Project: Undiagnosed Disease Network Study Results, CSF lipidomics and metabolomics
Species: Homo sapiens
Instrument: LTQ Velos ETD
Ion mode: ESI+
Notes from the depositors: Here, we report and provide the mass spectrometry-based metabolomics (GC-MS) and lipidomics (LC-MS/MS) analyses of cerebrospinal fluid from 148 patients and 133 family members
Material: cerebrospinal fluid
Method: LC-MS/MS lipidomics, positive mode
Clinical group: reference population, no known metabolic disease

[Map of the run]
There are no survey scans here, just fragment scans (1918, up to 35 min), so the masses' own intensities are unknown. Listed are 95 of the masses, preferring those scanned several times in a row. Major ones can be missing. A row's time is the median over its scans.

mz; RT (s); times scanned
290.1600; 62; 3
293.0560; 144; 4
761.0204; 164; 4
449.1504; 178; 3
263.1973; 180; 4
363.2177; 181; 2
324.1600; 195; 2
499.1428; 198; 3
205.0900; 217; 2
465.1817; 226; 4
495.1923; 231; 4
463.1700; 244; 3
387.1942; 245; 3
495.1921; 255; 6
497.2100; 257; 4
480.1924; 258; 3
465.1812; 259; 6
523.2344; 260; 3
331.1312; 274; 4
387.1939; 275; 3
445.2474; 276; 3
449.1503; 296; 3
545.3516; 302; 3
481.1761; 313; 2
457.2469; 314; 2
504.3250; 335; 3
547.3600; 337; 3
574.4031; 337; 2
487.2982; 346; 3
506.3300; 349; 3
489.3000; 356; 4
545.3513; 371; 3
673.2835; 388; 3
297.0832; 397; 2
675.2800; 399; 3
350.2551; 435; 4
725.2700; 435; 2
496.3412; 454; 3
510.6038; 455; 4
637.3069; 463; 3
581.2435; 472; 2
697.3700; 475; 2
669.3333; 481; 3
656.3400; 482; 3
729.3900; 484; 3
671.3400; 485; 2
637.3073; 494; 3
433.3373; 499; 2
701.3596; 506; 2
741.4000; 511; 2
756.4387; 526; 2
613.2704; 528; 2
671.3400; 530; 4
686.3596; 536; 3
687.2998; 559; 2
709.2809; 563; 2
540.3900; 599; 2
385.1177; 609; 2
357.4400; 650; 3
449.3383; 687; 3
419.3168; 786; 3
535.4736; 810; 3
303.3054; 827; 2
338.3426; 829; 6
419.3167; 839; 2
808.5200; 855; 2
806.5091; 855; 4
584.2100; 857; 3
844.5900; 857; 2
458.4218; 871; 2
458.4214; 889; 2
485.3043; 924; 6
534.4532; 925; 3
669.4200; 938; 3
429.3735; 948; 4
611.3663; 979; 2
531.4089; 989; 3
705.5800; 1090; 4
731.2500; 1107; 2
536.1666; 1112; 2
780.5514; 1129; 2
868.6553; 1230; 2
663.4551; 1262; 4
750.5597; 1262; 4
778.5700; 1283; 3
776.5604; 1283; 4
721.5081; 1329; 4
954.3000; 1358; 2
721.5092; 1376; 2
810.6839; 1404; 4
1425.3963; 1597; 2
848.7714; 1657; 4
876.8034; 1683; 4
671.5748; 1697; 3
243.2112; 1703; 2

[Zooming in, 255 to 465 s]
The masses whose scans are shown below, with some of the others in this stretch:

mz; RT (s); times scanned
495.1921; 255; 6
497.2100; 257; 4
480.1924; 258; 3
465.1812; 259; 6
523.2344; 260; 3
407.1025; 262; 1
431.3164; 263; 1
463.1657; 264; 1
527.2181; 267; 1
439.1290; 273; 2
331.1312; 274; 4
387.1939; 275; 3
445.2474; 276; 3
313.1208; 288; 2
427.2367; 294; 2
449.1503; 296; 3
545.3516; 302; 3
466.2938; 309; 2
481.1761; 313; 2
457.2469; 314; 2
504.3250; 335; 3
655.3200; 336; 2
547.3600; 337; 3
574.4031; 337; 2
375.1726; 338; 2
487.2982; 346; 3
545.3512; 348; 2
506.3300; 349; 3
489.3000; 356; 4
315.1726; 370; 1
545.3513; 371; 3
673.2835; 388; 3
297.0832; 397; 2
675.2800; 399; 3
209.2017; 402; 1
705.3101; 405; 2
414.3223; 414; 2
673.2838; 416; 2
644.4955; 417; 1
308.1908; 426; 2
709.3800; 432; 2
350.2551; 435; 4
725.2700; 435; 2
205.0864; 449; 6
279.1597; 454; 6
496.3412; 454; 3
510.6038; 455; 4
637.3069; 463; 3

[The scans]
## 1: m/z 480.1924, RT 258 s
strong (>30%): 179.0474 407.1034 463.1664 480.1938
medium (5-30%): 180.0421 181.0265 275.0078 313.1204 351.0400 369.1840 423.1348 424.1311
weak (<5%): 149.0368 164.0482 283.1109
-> Neutral losses: NH3 to 463.1664, C4H8 to 424.1311. Candidate ion formulas, none certain: C20H36NO8P2+, score 0.30.

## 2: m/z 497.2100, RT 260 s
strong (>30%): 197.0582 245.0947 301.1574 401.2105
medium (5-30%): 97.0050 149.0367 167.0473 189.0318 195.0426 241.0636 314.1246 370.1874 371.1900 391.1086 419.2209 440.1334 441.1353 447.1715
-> Tentative composition C21H39O9P2+. Confidence 0.51.
Peak formulas, by exact mass: 447.1715: C20H33O7P2+; 401.2105: C20H34O6P+ loss of CH5O3P; 301.1574: C15H26O4P+ loss of C6H13O5P; 245.0947: C11H18O4P+; 241.0636: C11H14O4P+; 197.0582: C6H14O5P+; 195.0426: C6H12O5P+; 189.0318: C7H10O4P+; 167.0473: C5H12O4P+; 149.0367: C5H10O3P+; 97.0050: CH6O3P+

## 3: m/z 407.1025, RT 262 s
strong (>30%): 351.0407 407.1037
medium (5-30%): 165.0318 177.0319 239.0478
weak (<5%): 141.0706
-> Tentative composition C16H25O8P2+. Confidence 0.61.
Candidates for C16H24O8P2 [M+H]+, with the chance of each: COP1(=O)OCC2(CO1)COP(=O)(Oc1ccc(C(C)(C)C)cc1)OC2 (in silico) 0.14; none of these 0.86
Peak formulas, by exact mass: 407.1037: precursor; 351.0407: C12H17O8P2+ loss of C4H8; 239.0478: C11H12O4P+ loss of C5H13O4P; 177.0319: C6H10O4P+; 165.0318: C5H10O4P+; 141.0706: C11H9+

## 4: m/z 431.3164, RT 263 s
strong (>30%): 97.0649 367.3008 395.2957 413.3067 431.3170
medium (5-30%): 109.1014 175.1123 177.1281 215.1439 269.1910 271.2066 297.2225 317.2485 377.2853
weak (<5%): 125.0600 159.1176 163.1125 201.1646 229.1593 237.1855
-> [M+H]+ of C27H42O4; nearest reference CC(CCCC(C)C1CCC2C3C(O)CC4=CC(=O)CCC4(C)C3CCC12C)C(=O)O, or a close isomer. Belongs to Lipids and lipid-like molecules / Steroids and steroid derivatives.
Peak formulas, by exact mass: 431.3170: precursor; 413.3067: C27H41O3+ loss of H2O; 395.2957: C27H39O2+ loss of 2 H2O; 377.2853: C27H37O+ loss of 3 H2O; 367.3008: C26H39O+ loss of CH2O2 + H2O; 317.2485: C21H33O2+ loss of C6H10O2; 297.2225: C21H29O+ loss of C6H14O3; 271.2066: C19H27O+ loss of C8H16O3; 269.1910: C19H25O+ loss of C8H18O3; 237.1855: C15H25O2+ loss of C12H18O2; 229.1593: C16H21O+; 215.1439: C15H19O+; 201.1646: C15H21+; 177.1281: C12H17O+; 175.1123: C12H15O+; 163.1125: C11H15O+; 159.1176: C12H15+; 125.0600: C7H9O2+; 109.1014: C8H13+; 97.0649: C6H9O+

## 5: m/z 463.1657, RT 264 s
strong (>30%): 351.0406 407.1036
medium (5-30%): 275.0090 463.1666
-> Neutral losses: C4H8 to 407.1036. Candidate ion formulas, none certain: C20H33O8P2+, score 0.45; C25H29NaO5P+, score 0.08.

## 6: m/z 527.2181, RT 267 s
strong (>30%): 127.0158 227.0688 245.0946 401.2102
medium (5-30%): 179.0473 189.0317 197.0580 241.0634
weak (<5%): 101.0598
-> Likely formula C22H40O10P2 ([M+H]+, ion C22H41O10P2+). Confidence 0.81.
Candidates for C22H40O10P2 [M+H]+, with the chance of each: COP(=O)(OC)OCC(CO)(CO)COP(=O)(OC)Oc1ccc(C(C)(C)C)cc1C(C)(C)C (in silico) 0.14; none of these 0.86
Peak formulas, by exact mass: 401.2102: C20H34O6P+ loss of C2H7O4P; 245.0946: C11H18O4P+; 241.0634: C11H14O4P+; 227.0688: C7H16O6P+; 197.0580: C6H14O5P+; 189.0317: C7H10O4P+; 179.0473: C6H12O4P+; 127.0158: C2H8O4P+; 101.0598: C5H9O2+

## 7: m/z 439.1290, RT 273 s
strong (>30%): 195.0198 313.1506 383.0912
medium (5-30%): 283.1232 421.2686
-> Candidate ion formulas, none certain: C18H23N4O7S+, score 0.27.

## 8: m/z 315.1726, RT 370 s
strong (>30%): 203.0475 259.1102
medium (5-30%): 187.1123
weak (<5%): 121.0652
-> Likely formula C16H27O4P ([M+H]+, ion C16H28O4P+). Confidence 0.83.
Peak formulas, by exact mass: 259.1102: C12H20O4P+ loss of C4H8; 203.0475: C8H12O4P+ loss of C8H16; 187.1123: C13H15O+; 121.0652: C8H9O+ loss of C8H19O3P

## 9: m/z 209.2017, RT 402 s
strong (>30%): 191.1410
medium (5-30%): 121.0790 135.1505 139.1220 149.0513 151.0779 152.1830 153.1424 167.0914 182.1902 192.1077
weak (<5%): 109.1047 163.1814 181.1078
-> Likely siloxane background ion. This scan alone may not settle the call. Confidence 0.82.

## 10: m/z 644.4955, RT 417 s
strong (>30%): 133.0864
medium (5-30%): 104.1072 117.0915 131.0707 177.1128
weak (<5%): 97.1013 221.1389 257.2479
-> Ion formula C32H70NO11+; adduct and structure open. Confidence 0.98. Likely class: Organooxygen compounds.
Peak formulas, by exact mass: 257.2479: C16H33O2+; 221.1389: C10H21O5+; 177.1128: C8H17O4+; 133.0864: C6H13O3+; 131.0707: C6H11O3+; 117.0915: C6H13O2+; 97.1013: C7H13+

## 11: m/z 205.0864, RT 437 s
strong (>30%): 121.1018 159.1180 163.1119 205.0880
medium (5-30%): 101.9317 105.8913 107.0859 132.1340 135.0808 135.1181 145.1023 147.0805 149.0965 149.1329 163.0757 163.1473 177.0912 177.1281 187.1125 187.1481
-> Tentative composition C12H13O3+. This scan alone may not settle the call.

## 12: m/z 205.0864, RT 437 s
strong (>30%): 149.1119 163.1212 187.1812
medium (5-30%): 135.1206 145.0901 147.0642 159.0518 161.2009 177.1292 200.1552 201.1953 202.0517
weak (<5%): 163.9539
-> Tentative composition C12H13O3+. This scan alone may not settle the call. Some main peaks are unassigned, so the spectrum may be mixed.

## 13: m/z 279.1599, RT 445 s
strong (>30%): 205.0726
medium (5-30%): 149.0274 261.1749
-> Ion formula C16H23O4+; adduct and structure open. This scan alone may not settle the call. Some main peaks are unassigned, so the spectrum may be mixed.

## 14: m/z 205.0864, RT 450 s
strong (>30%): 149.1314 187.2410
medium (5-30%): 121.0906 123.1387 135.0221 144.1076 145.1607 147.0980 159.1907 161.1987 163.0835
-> Tentative composition C12H13O3+. This scan alone may not settle the call. Some main peaks are unassigned, so the spectrum may be mixed.

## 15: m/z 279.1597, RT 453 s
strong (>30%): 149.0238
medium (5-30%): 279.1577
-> [M+H]+ of C16H22O4; a weak lead is Dibutyl phthalate, CCCCOC(=O)c1ccccc1C(=O)OCCCC or something close to it. Confidence 0.51.
Peak formulas, by exact mass: 279.1577: precursor; 149.0238: C8H5O3+ loss of C8H18O

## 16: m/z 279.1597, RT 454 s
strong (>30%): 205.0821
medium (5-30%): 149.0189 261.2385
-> Likely formula C16H22O4 ([M+H]+, ion C16H23O4+). Some main peaks are unassigned, so the spectrum may be mixed.

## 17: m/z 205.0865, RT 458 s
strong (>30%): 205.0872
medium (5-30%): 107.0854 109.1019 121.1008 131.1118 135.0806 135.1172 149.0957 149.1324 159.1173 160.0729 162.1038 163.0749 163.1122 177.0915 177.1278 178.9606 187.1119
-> Tentative composition C12H13O3+. This scan alone may not settle the call.

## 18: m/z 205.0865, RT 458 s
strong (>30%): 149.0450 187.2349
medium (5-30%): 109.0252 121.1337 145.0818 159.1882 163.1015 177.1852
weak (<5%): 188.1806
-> Tentative composition C12H13O3+. This scan alone may not settle the call. Some main peaks are unassigned, so the spectrum may be mixed.

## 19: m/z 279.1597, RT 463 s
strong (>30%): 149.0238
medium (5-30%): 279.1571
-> [M+H]+ of C16H22O4; a weak lead is Dibutyl phthalate, CCCCOC(=O)c1ccccc1C(=O)OCCCC or something close to it. Confidence 0.52. Likely class: Benzene and substituted derivatives.
Peak formulas, by exact mass: 279.1571: precursor; 149.0238: C8H5O3+ loss of C8H18O

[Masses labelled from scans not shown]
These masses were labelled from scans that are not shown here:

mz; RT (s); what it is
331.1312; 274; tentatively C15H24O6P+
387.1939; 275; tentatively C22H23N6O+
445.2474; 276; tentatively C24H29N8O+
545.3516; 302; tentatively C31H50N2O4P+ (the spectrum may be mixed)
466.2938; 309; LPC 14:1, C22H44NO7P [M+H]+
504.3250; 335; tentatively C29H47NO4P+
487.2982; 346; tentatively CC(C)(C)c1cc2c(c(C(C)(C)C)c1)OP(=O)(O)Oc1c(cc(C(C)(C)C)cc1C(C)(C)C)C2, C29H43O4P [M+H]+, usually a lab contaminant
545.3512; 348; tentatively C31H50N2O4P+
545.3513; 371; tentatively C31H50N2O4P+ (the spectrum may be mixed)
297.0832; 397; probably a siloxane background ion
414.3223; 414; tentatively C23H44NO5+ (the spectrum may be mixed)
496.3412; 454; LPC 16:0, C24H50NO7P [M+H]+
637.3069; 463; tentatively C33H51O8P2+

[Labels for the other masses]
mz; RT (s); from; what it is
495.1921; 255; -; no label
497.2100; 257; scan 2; tentatively C21H39O9P2+
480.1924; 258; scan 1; no label
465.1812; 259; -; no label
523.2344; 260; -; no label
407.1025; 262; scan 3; tentatively C16H25O8P2+
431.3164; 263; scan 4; tentatively CC(CCCC(C)C1CCC2C3C(O)CC4=CC(=O)CCC4(C)C3CCC12C)C(=O)O or an isomer, C27H42O4 [M+H]+
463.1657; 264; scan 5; no label
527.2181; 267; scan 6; probably C22H40O10P2 [M+H]+
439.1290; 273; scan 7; no label
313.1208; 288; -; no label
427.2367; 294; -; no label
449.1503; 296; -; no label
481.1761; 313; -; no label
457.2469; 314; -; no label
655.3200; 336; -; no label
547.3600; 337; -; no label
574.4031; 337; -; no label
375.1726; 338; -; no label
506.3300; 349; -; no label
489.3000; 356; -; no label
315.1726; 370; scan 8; probably C16H27O4P [M+H]+
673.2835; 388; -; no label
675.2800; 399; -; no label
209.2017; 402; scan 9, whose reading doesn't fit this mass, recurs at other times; no label (perhaps background, or a peak's tail)
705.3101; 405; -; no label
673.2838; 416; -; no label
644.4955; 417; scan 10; C32H70NO11+
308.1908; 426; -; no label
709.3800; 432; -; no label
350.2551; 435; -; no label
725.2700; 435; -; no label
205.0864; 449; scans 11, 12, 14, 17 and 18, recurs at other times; tentatively C12H13O3+ (perhaps background, or a peak's tail)
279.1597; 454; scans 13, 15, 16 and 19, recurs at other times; tentatively Dibutyl phthalate or an isomer, C16H22O4 [M+H]+, usually a lab contaminant (perhaps background, or a peak's tail)
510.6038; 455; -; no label